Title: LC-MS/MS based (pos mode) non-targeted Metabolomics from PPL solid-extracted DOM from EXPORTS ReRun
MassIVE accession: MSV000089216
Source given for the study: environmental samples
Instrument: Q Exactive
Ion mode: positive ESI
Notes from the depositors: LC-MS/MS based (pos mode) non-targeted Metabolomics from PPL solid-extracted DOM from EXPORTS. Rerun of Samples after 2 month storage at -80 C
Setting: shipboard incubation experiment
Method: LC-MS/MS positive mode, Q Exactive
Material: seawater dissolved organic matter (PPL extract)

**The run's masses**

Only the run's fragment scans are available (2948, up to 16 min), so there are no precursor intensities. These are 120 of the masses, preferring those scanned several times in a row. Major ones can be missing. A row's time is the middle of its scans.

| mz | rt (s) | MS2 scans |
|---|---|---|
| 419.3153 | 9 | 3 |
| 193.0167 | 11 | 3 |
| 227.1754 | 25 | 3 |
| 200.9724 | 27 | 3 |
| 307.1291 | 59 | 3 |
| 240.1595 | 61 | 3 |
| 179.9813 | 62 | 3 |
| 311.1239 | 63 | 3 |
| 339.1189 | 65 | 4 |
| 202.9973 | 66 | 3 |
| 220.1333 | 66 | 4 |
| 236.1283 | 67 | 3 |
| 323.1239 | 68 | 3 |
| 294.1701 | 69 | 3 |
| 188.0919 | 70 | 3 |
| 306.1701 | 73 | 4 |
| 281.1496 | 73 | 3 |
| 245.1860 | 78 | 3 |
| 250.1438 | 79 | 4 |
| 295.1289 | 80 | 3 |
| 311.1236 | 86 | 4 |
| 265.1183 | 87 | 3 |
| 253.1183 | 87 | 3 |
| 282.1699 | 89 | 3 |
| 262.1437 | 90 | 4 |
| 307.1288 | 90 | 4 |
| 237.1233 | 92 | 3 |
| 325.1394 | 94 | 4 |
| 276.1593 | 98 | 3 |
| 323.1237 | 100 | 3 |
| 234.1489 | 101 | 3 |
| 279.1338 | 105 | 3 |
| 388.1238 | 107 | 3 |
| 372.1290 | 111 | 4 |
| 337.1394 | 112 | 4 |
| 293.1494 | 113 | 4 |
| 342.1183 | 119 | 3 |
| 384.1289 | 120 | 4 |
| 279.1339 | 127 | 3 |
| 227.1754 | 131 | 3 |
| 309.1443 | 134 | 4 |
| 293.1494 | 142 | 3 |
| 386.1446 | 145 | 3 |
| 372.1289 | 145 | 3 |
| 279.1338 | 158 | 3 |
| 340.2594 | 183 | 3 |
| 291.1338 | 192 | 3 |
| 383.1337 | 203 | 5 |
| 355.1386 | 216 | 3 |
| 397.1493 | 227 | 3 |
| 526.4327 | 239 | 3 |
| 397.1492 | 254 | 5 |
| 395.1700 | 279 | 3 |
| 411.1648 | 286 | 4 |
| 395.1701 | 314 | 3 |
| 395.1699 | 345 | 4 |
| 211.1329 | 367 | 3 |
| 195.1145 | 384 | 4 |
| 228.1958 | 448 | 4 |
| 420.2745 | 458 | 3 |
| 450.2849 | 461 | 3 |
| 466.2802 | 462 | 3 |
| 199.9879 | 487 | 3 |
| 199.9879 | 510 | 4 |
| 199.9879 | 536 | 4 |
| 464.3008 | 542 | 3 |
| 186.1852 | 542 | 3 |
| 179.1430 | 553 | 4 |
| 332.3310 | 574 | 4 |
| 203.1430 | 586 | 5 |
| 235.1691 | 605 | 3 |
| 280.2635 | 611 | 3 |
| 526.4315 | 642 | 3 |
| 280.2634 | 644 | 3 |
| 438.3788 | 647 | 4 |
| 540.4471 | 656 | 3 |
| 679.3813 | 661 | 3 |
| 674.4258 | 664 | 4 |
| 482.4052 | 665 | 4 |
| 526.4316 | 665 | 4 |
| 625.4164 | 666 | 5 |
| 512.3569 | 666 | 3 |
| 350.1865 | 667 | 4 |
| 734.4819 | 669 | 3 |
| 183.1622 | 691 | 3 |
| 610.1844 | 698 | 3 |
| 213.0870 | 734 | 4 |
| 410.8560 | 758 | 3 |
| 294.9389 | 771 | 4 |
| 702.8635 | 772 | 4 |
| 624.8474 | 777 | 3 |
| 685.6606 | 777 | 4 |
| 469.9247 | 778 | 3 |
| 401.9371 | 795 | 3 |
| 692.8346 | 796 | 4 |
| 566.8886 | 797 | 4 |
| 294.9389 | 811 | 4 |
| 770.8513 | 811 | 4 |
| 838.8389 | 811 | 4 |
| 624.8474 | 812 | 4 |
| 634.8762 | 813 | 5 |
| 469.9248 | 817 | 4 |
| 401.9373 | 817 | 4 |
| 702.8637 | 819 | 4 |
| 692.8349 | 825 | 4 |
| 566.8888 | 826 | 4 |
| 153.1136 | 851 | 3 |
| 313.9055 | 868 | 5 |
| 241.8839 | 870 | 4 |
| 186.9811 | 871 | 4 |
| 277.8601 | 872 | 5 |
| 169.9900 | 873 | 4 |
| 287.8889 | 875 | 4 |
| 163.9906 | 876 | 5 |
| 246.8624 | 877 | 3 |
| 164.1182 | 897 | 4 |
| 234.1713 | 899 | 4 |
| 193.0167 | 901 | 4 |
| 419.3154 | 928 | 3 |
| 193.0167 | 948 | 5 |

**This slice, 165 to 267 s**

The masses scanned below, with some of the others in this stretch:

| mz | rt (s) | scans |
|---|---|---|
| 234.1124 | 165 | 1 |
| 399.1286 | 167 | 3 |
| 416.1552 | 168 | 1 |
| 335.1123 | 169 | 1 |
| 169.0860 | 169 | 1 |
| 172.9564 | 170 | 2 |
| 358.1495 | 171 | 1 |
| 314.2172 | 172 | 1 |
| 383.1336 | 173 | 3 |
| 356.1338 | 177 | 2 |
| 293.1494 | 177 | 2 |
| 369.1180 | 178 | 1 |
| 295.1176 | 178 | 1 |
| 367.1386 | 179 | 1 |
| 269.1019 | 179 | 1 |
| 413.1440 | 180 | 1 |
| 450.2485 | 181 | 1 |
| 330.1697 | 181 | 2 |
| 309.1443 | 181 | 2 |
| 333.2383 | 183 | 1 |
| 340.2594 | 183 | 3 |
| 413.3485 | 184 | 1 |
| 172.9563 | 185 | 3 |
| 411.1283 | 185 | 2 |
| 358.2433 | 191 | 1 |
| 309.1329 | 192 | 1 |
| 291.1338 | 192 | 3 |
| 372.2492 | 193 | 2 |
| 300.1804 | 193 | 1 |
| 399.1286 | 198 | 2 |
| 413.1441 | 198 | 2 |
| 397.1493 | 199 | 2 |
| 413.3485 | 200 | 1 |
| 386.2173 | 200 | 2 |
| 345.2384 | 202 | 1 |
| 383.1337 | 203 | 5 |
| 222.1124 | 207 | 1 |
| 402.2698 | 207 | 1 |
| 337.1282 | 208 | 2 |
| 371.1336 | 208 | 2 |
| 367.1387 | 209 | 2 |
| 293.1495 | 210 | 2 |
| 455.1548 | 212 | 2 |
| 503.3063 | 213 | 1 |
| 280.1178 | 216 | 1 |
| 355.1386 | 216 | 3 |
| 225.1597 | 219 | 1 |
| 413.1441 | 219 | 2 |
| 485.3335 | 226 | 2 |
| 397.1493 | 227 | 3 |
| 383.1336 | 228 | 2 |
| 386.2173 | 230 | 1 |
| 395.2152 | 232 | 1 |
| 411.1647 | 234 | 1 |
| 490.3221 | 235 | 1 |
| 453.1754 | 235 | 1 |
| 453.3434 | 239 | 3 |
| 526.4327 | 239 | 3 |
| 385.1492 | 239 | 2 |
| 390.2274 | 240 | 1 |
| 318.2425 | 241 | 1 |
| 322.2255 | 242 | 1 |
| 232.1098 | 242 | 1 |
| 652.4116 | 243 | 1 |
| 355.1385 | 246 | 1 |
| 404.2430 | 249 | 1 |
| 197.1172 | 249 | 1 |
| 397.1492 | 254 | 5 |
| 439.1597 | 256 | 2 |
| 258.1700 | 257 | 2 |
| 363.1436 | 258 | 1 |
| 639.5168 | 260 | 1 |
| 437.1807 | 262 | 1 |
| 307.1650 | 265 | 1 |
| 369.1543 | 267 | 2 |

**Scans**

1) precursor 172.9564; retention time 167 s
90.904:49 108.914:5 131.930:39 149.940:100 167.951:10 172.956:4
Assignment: Reads as inorganic or metal-containing ion.

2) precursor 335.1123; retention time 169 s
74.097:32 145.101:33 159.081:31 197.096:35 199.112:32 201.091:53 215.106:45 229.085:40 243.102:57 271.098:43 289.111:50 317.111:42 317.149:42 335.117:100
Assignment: Ion formula C17H19O7+; adduct and structure open.
Fragment ions: 335.117 = precursor | 271.098 = C16H15O4+ | 243.102 = C15H15O3+ | 201.091 = C13H13O2+ | 199.112 = C14H15O+ | 197.096 = C14H13O+ | 159.081 = C11H11O+ | 145.101 = C11H13+

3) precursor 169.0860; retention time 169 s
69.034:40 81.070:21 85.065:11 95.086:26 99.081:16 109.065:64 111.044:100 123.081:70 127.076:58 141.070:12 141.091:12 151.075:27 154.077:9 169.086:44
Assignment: Ion formula C9H13O3+; adduct and structure open.
Fragment ions: 169.086 = precursor | 151.075 = C9H11O2+ | 141.091 = C8H13O2+ | 127.076 = C7H11O2+ | 123.081 = C8H11O+ | 111.044 = C6H7O2+ | 109.065 = C7H9O+ | 99.081 = C6H11O+ | 95.086 = C7H11+ | 85.065 = C5H9O+ | 81.070 = C6H9+ | 69.034 = C4H5O+
Structure candidates for C9H12O3 [M+H]+, most likely first: 3-methyl-2-(3-oxobutyl)-2H-furan-5-one, CC(=O)CCC1OC(=O)C=C1C 0.18 | Epoxyoxophorone, CC1(C)CC(=O)C2OC2(C)C1=O 0.04 | 2-(3-oxobutyl)cyclopentane-1,3-dione, CC(=O)CCC1C(=O)CCC1=O 0.03 | CC(=O)CCC1=C(C)COC1=O (in silico) 0.03 | something else 0.72

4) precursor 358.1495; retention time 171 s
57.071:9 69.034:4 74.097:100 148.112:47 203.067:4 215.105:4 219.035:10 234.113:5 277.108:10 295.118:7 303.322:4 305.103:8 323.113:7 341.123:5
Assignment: Ion formula C16H24NO8+; adduct and structure open. This ion alone may not settle the call.
Fragment ions: 341.123 = C16H21O8+ | 323.113 = C16H19O7+ | 305.103 = C16H17O6+ | 295.118 = C15H19O6+ | 277.108 = C15H17O5+ | 234.113 = C13H16NO3+ | 148.112 = C10H14N+ | 74.097 = C4H12N+ | 69.034 = C4H5O+ | 57.071 = C4H9+

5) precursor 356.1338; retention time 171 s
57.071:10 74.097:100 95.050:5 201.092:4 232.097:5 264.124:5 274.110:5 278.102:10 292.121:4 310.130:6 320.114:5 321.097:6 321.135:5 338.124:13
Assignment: Ion formula C16H22NO8+; adduct and structure open.
Fragment ions: 338.124 = C16H20NO7+ | 320.114 = C16H18NO6+ | 310.130 = C15H20NO6+ | 278.102 = C14H16NO5+ | 264.124 = C14H18NO4+ | 232.097 = C13H14NO3+ | 201.092 = C13H13O2+ | 95.050 = C6H7O+ | 74.097 = C4H12N+ | 57.071 = C4H9+

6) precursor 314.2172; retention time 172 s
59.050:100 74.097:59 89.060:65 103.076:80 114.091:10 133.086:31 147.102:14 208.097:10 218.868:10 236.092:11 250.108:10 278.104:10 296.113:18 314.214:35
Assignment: Ion formula C13H32NO7+; adduct and structure open.
Fragment ions: 147.102 = C7H15O3+ | 133.086 = C6H13O3+ | 103.076 = C5H11O2+ | 89.060 = C4H9O2+ | 59.050 = C3H7O+

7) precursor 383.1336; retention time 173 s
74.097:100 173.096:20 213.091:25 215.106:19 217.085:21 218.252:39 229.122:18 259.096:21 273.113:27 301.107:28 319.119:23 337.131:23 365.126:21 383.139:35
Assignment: Likely formula C18H22O9 ([M+H]+, ion C18H23O9+).
Fragment ions: 383.139 = precursor | 319.119 = C17H19O6+ | 273.113 = C16H17O4+ | 259.096 = C15H15O4+ | 229.122 = C15H17O2+ | 213.091 = C14H13O2+ | 173.096 = C12H13O+

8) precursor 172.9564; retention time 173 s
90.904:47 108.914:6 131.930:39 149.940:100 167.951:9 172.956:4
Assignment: Reads as inorganic or metal-containing ion.

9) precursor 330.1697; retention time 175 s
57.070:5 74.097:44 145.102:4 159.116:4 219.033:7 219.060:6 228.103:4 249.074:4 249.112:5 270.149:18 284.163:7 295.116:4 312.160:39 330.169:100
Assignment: Ion formula C19H24NO4+; adduct and structure open.
Fragment ions: 330.169 = precursor | 312.160 = C19H22NO3+ | 270.149 = C17H20NO2+ | 228.103 = C14H14NO2+ | 145.102 = C11H13+ | 74.097 = C4H12N+ | 57.070 = C4H9+
Structure candidates for C19H23NO4 [M+H]+, most likely first: Naloxol, C=CCN1CCC23c4c5ccc(O)c4OC2C(O)CCC3(O)C1C5 0.10 | COc1ccc(-c2ccc(CCC(=O)O)n2CC2CCCO2)cc1 0.07 | something else 0.83

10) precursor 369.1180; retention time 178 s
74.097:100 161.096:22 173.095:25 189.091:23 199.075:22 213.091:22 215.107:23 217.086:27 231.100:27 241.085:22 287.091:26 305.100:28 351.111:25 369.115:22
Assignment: Ion formula probably C17H21O9+. This scan alone may not settle the call.

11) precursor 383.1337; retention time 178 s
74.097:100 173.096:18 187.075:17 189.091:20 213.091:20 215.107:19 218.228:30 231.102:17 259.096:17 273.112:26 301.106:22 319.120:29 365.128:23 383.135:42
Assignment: Likely formula C18H22O9 ([M+H]+, ion C18H23O9+).
Fragment ions: 383.135 = precursor | 273.112 = C16H17O4+ | 259.096 = C15H15O4+ | 231.102 = C14H15O3+ | 215.107 = C14H15O2+ | 213.091 = C14H13O2+ | 189.091 = C12H13O2+ | 187.075 = C12H11O2+ | 173.096 = C12H13O+

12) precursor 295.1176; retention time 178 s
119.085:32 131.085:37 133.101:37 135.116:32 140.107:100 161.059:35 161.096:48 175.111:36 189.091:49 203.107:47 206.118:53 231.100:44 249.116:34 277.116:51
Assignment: Precursor loses C6H8O6 to 119.085. By mass alone: 140.107 C8H14NO+, 133.101 C10H13+, 131.085 C10H11+, 119.085 C9H11+.

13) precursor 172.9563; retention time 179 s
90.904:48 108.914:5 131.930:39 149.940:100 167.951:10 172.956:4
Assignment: Reads as inorganic or metal-containing ion.

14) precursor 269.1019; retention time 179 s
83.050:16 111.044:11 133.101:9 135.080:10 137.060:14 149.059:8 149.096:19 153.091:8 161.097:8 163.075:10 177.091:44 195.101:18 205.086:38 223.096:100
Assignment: Likely formula C13H16O6 ([M+H]+, ion C13H17O6+).
Fragment ions: 205.086 = C12H13O3+ | 177.091 = C11H13O2+ | 163.075 = C10H11O2+ | 161.097 = C11H13O+ | 153.091 = C9H13O2+ | 149.096 = C10H13O+ | 149.059 = C9H9O2+ | 137.060 = C8H9O2+ | 135.080 = C9H11O+ | 133.101 = C10H13+ | 111.044 = C6H7O2+ | 83.050 = C5H7O+

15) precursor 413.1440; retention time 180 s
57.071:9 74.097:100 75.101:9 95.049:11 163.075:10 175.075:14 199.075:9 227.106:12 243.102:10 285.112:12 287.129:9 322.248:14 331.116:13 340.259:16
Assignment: Ion formula probably C19H25O10+. Some main peaks are unassigned, so the spectrum may be mixed.

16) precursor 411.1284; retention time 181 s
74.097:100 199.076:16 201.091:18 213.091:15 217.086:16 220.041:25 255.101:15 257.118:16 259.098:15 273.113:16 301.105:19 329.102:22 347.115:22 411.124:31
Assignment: Likely formula C19H22O10 ([M+H]+, ion C19H23O10+). This scan alone may not settle the call.
Fragment ions: 329.102 = C18H17O6+ | 273.113 = C16H17O4+ | 259.098 = C15H15O4+ | 257.118 = C16H17O3+ | 217.086 = C13H13O3+ | 213.091 = C14H13O2+ | 201.091 = C13H13O2+ | 199.076 = C13H11O2+

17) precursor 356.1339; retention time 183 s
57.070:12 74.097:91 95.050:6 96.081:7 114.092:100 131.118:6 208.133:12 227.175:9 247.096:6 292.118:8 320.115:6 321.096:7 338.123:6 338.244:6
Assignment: Ion formula probably C16H22NO8+.
Fragment ions: 338.123 = C16H20NO7+ | 320.115 = C16H18NO6+ | 292.118 = C15H18NO5+ | 208.133 = C12H18NO2+ | 114.092 = C6H12NO+ | 96.081 = C6H10N+ | 95.050 = C6H7O+ | 74.097 = C4H12N+ | 57.070 = C4H9+

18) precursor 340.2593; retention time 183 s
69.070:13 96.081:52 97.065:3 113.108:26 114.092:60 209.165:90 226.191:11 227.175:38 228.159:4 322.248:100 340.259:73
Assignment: Ion formula C18H34N3O3+; adduct and structure open.
Fragment ions: 340.259 = precursor | 227.175 = C12H23N2O2+ | 226.191 = C12H24N3O+ | 209.165 = C12H21N2O+ | 114.092 = C6H12NO+ | 113.108 = C6H13N2+ | 96.081 = C6H10N+ | 69.070 = C5H9+

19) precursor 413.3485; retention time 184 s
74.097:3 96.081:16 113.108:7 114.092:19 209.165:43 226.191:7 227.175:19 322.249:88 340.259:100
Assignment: By mass alone: 114.092 C6H12NO+, 113.108 C6H13N2+, 96.081 C6H10N+.

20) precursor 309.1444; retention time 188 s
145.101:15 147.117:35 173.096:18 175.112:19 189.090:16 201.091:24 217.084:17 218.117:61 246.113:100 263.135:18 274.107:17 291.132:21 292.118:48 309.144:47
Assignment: Ion formula C15H21N2O5+; adduct and structure open.
Fragment ions: 309.144 = precursor | 292.118 = C15H18NO5+ | 246.113 = C14H16NO3+ | 218.117 = C13H16NO2+ | 201.091 = C13H13O2+ | 175.112 = C12H15O+ | 173.096 = C12H13O+ | 147.117 = C11H15+ | 145.101 = C11H13+

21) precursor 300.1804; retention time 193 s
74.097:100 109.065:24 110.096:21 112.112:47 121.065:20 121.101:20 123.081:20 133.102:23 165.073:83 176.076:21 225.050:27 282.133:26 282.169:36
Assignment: By mass alone: 133.102 C10H13+, 123.081 C8H11O+, 121.065 C8H9O+, 112.112 C7H14N+, 110.096 C7H12N+, 109.065 C7H9O+, 74.097 C4H12N+.

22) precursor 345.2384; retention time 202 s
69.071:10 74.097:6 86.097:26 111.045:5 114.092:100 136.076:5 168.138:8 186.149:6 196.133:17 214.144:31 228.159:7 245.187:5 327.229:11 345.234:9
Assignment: Likely formula C17H32N2O5 ([M+H]+, ion C17H33N2O5+). Class: Fatty Acyls.
Fragment ions: 327.229 = C17H31N2O4+ | 245.187 = C12H25N2O3+ | 228.159 = C12H22NO3+ | 214.144 = C11H20NO3+ | 196.133 = C11H18NO2+ | 186.149 = C10H20NO2+ | 168.138 = C10H18NO+ | 136.076 = C8H10NO+ | 114.092 = C6H12NO+ | 111.045 = C6H7O2+ | 86.097 = C5H12N+ | 74.097 = C4H12N+ | 69.071 = C5H9+

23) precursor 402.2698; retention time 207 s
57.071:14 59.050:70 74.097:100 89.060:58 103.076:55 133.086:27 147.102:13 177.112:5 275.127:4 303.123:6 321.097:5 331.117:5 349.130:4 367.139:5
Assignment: Ion formula C17H40NO9+; adduct and structure open.
Fragment ions: 177.112 = C8H17O4+ | 147.102 = C7H15O3+ | 133.086 = C6H13O3+ | 103.076 = C5H11O2+ | 89.060 = C4H9O2+ | 59.050 = C3H7O+ | 57.071 = C4H9+

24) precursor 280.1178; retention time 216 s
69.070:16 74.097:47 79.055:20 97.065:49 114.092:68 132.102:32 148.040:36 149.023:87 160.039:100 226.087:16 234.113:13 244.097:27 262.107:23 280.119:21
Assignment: Tentatively 2-(5-carboxypentylcarbamoyl)benzoic acid, O=C(O)CCCCCNC(=O)c1ccccc1C(=O)O (C14H17NO5, [M+H]+).
Fragment ions: 280.119 = precursor | 244.097 = C14H14NO3+ | 234.113 = C13H16NO3+ | 226.087 = C14H12NO2+ | 160.039 = C9H6NO2+ | 149.023 = C8H5O3+ | 148.040 = C8H6NO2+ | 132.102 = C6H14NO2+ | 114.092 = C6H12NO+ | 97.065 = C6H9O+ | 79.055 = C6H7+ | 74.097 = C4H12N+ | 69.070 = C5H9+
Structure candidates for C14H17NO5 [M+H]+, most likely first: 2-(5-carboxypentylcarbamoyl)benzoic acid, O=C(O)CCCCCNC(=O)c1ccccc1C(=O)O 0.51 | something else 0.49

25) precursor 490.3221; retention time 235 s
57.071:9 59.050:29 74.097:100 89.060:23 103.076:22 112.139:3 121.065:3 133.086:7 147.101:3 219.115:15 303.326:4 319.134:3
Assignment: Ion formula C21H48NO11+; adduct and structure open.
Fragment ions: 133.086 = C6H13O3+ | 103.076 = C5H11O2+ | 89.060 = C4H9O2+ | 59.050 = C3H7O+ | 57.071 = C4H9+

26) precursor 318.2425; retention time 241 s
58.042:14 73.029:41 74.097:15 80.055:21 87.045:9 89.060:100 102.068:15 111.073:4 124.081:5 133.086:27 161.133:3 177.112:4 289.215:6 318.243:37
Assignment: Ion formula probably C20H32NO2+.
Fragment ions: 318.243 = precursor | 87.045 = C4H7O2+ | 74.097 = C4H12N+ | 73.029 = C3H5O2+

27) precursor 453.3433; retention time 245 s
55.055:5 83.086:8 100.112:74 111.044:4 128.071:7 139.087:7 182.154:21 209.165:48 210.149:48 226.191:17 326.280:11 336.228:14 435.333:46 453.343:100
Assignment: Ion formula C24H45N4O4+; adduct and structure open.
Fragment ions: 453.343 = precursor | 226.191 = C12H24N3O+ | 210.149 = C12H20NO2+ | 209.165 = C12H21N2O+ | 182.154 = C11H20NO+ | 139.087 = C7H11N2O+ | 128.071 = C6H10NO2+ | 111.044 = C6H7O2+ | 100.112 = C6H14N+ | 83.086 = C6H11+ | 55.055 = C4H7+

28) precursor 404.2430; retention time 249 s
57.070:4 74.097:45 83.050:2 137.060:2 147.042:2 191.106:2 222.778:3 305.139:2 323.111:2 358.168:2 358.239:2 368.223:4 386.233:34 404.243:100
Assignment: Ion formula probably C23H34NO5+. This ion alone may not settle the call.
Fragment ions: 404.243 = precursor | 386.233 = C23H32NO4+ | 368.223 = C23H30NO3+ | 358.239 = C22H32NO3+ | 305.139 = C17H21O5+ | 83.050 = C5H7O+ | 74.097 = C4H12N+ | 57.070 = C4H9+

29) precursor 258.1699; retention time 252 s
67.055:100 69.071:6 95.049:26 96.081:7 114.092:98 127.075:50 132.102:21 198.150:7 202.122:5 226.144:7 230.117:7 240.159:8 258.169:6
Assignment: Likely formula C13H23NO4 ([M+H]+, ion C13H24NO4+).
Fragment ions: 258.169 = precursor | 240.159 = C13H22NO3+ | 226.144 = C12H20NO3+ | 198.150 = C11H20NO2+ | 132.102 = C6H14NO2+ | 127.075 = C7H11O2+ | 114.092 = C6H12NO+ | 96.081 = C6H10N+ | 95.049 = C6H7O+ | 69.071 = C5H9+ | 67.055 = C5H7+

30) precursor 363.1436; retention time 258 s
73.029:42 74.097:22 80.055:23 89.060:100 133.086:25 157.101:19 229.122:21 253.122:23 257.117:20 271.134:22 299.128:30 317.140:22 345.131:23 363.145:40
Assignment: Likely formula C19H22O7 ([M+H]+, ion C19H23O7+).
Fragment ions: 363.145 = precursor | 317.140 = C18H21O5+ | 299.128 = C18H19O4+ | 271.134 = C17H19O3+ | 257.117 = C16H17O3+ | 253.122 = C17H17O2+ | 229.122 = C15H17O2+ | 157.101 = C12H13+ | 133.086 = C6H13O3+ | 89.060 = C4H9O2+ | 73.029 = C3H5O2+
Structure candidates for C19H22O7 [M+H]+, most likely first: Nagilactone C, CC(C)c1oc(=O)cc2c1C(O)C1OC(=O)C3(C)C(O)C4OC4C2(C)C13 0.12 | something else 0.88

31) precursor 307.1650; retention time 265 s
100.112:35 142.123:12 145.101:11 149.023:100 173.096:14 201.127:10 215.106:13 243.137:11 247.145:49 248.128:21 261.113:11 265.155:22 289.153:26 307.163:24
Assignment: Likely formula C16H22N2O4 ([M+H]+, ion C16H23N2O4+). Class: Benzene and substituted derivatives.
Fragment ions: 307.163 = precursor | 265.155 = C14H21N2O3+ | 261.113 = C15H17O4+ | 248.128 = C14H18NO3+ | 247.145 = C14H19N2O2+ | 215.106 = C14H15O2+ | 201.127 = C14H17O+ | 173.096 = C12H13O+ | 149.023 = C8H5O3+ | 145.101 = C11H13+ | 142.123 = C8H16NO+ | 100.112 = C6H14N+

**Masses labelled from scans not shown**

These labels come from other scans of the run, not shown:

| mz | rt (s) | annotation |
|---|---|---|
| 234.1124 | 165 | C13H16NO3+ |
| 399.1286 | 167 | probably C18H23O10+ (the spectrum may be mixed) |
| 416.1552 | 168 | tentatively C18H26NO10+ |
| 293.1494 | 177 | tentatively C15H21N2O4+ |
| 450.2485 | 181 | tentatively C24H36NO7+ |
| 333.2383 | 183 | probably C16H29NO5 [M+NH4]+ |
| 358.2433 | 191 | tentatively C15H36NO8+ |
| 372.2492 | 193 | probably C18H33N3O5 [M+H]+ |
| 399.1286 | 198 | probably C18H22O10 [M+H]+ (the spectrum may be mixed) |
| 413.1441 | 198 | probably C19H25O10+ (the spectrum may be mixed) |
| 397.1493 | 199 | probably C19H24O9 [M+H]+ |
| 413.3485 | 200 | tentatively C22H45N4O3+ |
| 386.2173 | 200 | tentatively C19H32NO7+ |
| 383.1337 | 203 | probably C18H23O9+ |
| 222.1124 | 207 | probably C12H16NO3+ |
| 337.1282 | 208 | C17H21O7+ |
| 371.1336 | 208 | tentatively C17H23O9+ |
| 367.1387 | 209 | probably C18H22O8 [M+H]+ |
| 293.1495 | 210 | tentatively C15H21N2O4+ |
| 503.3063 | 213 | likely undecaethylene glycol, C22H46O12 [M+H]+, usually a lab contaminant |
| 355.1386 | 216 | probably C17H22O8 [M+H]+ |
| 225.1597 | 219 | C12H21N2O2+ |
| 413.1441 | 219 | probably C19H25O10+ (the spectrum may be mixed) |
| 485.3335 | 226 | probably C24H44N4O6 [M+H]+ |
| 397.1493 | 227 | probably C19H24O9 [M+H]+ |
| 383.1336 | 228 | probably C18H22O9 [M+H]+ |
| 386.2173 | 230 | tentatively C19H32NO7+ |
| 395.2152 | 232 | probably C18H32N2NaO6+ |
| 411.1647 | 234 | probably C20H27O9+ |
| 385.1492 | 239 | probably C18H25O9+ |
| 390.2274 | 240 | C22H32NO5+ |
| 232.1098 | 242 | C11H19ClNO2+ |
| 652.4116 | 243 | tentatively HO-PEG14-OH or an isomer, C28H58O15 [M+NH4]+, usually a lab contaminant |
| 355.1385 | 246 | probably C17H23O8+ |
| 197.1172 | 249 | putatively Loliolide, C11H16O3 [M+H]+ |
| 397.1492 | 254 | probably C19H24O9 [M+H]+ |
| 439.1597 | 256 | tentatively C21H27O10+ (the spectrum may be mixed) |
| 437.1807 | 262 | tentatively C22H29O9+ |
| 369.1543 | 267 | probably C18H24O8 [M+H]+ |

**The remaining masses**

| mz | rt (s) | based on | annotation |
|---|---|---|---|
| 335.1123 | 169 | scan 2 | C17H19O7+ |
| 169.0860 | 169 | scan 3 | C9H13O3+ |
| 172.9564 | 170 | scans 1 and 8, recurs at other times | probably an inorganic or metal-containing ion (perhaps background, or a peak's tail) |
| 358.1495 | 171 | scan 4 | probably C16H24NO8+ |
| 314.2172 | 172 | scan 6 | C13H32NO7+ |
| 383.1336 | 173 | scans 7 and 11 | probably C18H22O9 [M+H]+ |
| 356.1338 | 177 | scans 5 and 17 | C16H22NO8+ |
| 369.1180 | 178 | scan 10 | tentatively C17H21O9+ |
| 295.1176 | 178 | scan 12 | unassigned |
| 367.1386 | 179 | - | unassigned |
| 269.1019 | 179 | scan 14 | probably C13H16O6 [M+H]+ |
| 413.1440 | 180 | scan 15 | tentatively C19H25O10+ (the spectrum may be mixed) |
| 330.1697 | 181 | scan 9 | C19H24NO4+ |
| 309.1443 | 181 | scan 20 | C15H21N2O5+ |
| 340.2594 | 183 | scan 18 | C18H34N3O3+ |
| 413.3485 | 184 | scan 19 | unassigned |
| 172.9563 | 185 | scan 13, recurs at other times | probably an inorganic or metal-containing ion (perhaps background, or a peak's tail) |
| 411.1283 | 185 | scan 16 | probably C19H22O10 [M+H]+ |
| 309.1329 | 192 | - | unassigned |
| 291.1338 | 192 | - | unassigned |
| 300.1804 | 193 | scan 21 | unassigned |
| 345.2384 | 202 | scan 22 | probably C17H32N2O5 [M+H]+ |
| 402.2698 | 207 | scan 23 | C17H40NO9+ |
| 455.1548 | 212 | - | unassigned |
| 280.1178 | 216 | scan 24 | tentatively 2-(5-carboxypentylcarbamoyl)benzoic acid, C14H17NO5 [M+H]+ |
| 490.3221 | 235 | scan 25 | C21H48NO11+ |
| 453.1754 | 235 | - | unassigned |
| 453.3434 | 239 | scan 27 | C24H45N4O4+ |
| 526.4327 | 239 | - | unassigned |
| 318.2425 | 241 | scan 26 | tentatively C20H32NO2+ |
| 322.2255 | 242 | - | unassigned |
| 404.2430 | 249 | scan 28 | tentatively C23H34NO5+ |
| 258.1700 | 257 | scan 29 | probably C13H23NO4 [M+H]+ |
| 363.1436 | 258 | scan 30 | probably C19H22O7 [M+H]+ |
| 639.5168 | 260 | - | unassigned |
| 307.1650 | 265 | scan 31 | probably C16H22N2O4 [M+H]+ |